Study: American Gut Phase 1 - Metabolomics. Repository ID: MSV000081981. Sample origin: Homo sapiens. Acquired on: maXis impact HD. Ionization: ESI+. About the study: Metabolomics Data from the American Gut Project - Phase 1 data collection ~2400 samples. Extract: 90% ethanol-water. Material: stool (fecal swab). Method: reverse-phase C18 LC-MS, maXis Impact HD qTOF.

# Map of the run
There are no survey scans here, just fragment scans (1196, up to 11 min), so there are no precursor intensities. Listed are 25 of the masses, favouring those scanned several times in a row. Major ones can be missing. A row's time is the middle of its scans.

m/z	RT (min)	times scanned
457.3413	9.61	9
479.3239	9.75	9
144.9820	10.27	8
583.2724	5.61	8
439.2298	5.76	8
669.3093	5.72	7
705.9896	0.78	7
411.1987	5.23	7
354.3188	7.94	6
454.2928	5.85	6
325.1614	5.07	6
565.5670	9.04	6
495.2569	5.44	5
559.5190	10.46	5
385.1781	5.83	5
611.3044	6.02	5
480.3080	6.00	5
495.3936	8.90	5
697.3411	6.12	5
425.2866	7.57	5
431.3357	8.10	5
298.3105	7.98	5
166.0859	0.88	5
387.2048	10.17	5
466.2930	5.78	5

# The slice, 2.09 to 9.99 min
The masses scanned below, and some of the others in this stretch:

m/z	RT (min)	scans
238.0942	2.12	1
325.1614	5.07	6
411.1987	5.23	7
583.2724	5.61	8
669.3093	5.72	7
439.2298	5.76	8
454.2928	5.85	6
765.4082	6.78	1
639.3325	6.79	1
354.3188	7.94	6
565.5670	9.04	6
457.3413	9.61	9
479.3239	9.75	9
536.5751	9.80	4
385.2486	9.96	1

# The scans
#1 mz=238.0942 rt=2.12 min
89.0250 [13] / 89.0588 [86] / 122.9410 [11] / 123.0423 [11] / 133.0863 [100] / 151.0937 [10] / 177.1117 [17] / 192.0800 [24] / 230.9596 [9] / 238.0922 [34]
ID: Small ions: 133.0863 C6H13O3+, 89.0588 C4H9O2+. Possible markers: 133.0863 (polyethylene glycol unit), 89.0588 (polyethylene glycol unit).

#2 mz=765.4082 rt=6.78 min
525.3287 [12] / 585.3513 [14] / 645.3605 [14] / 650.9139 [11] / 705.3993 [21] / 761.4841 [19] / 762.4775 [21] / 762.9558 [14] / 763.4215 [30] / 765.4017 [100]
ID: Ion formula probably C38H62NaO14+. A better scan would help confirm this.

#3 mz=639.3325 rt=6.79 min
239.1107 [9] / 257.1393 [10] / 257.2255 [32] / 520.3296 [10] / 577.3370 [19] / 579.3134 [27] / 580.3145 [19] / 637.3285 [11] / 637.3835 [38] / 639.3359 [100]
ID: Ion formula probably C31H52NaO12+. A better scan would help confirm this.

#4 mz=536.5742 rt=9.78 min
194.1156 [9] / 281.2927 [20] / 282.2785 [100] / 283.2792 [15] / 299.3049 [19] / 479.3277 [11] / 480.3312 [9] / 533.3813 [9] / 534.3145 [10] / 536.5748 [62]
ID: Ion formula probably C36H74NO+. A better scan would help confirm this.
Peaks: 282.2785 C18H36NO+; 536.5748 precursor
Candidates for C36H73NO [M+H]+, with the chance of each: N-octadecyloctadecan-1-imine oxide, CCCCCCCCCCCCCCCCCC=[N+]([O-])CCCCCCCCCCCCCCCCCC 0.12; N-octadecyloctadecanamide, CCCCCCCCCCCCCCCCCCNC(=O)CCCCCCCCCCCCCCCCC 0.08; not listed 0.80

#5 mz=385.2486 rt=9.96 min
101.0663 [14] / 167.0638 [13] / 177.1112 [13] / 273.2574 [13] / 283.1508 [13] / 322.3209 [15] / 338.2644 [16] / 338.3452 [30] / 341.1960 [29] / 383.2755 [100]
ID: Unknown.

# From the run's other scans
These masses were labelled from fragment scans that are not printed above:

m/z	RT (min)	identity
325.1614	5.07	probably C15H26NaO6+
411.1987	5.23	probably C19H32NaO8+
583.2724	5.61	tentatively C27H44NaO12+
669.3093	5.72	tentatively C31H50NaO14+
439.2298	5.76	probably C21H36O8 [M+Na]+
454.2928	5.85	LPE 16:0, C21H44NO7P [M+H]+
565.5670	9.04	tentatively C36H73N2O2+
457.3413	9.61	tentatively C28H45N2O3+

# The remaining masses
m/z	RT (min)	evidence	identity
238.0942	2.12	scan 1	unknown
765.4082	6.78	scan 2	tentatively C38H62NaO14+
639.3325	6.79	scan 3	tentatively C31H52NaO12+
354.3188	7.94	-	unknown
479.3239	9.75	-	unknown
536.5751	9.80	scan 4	tentatively C36H74NO+
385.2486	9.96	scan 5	unknown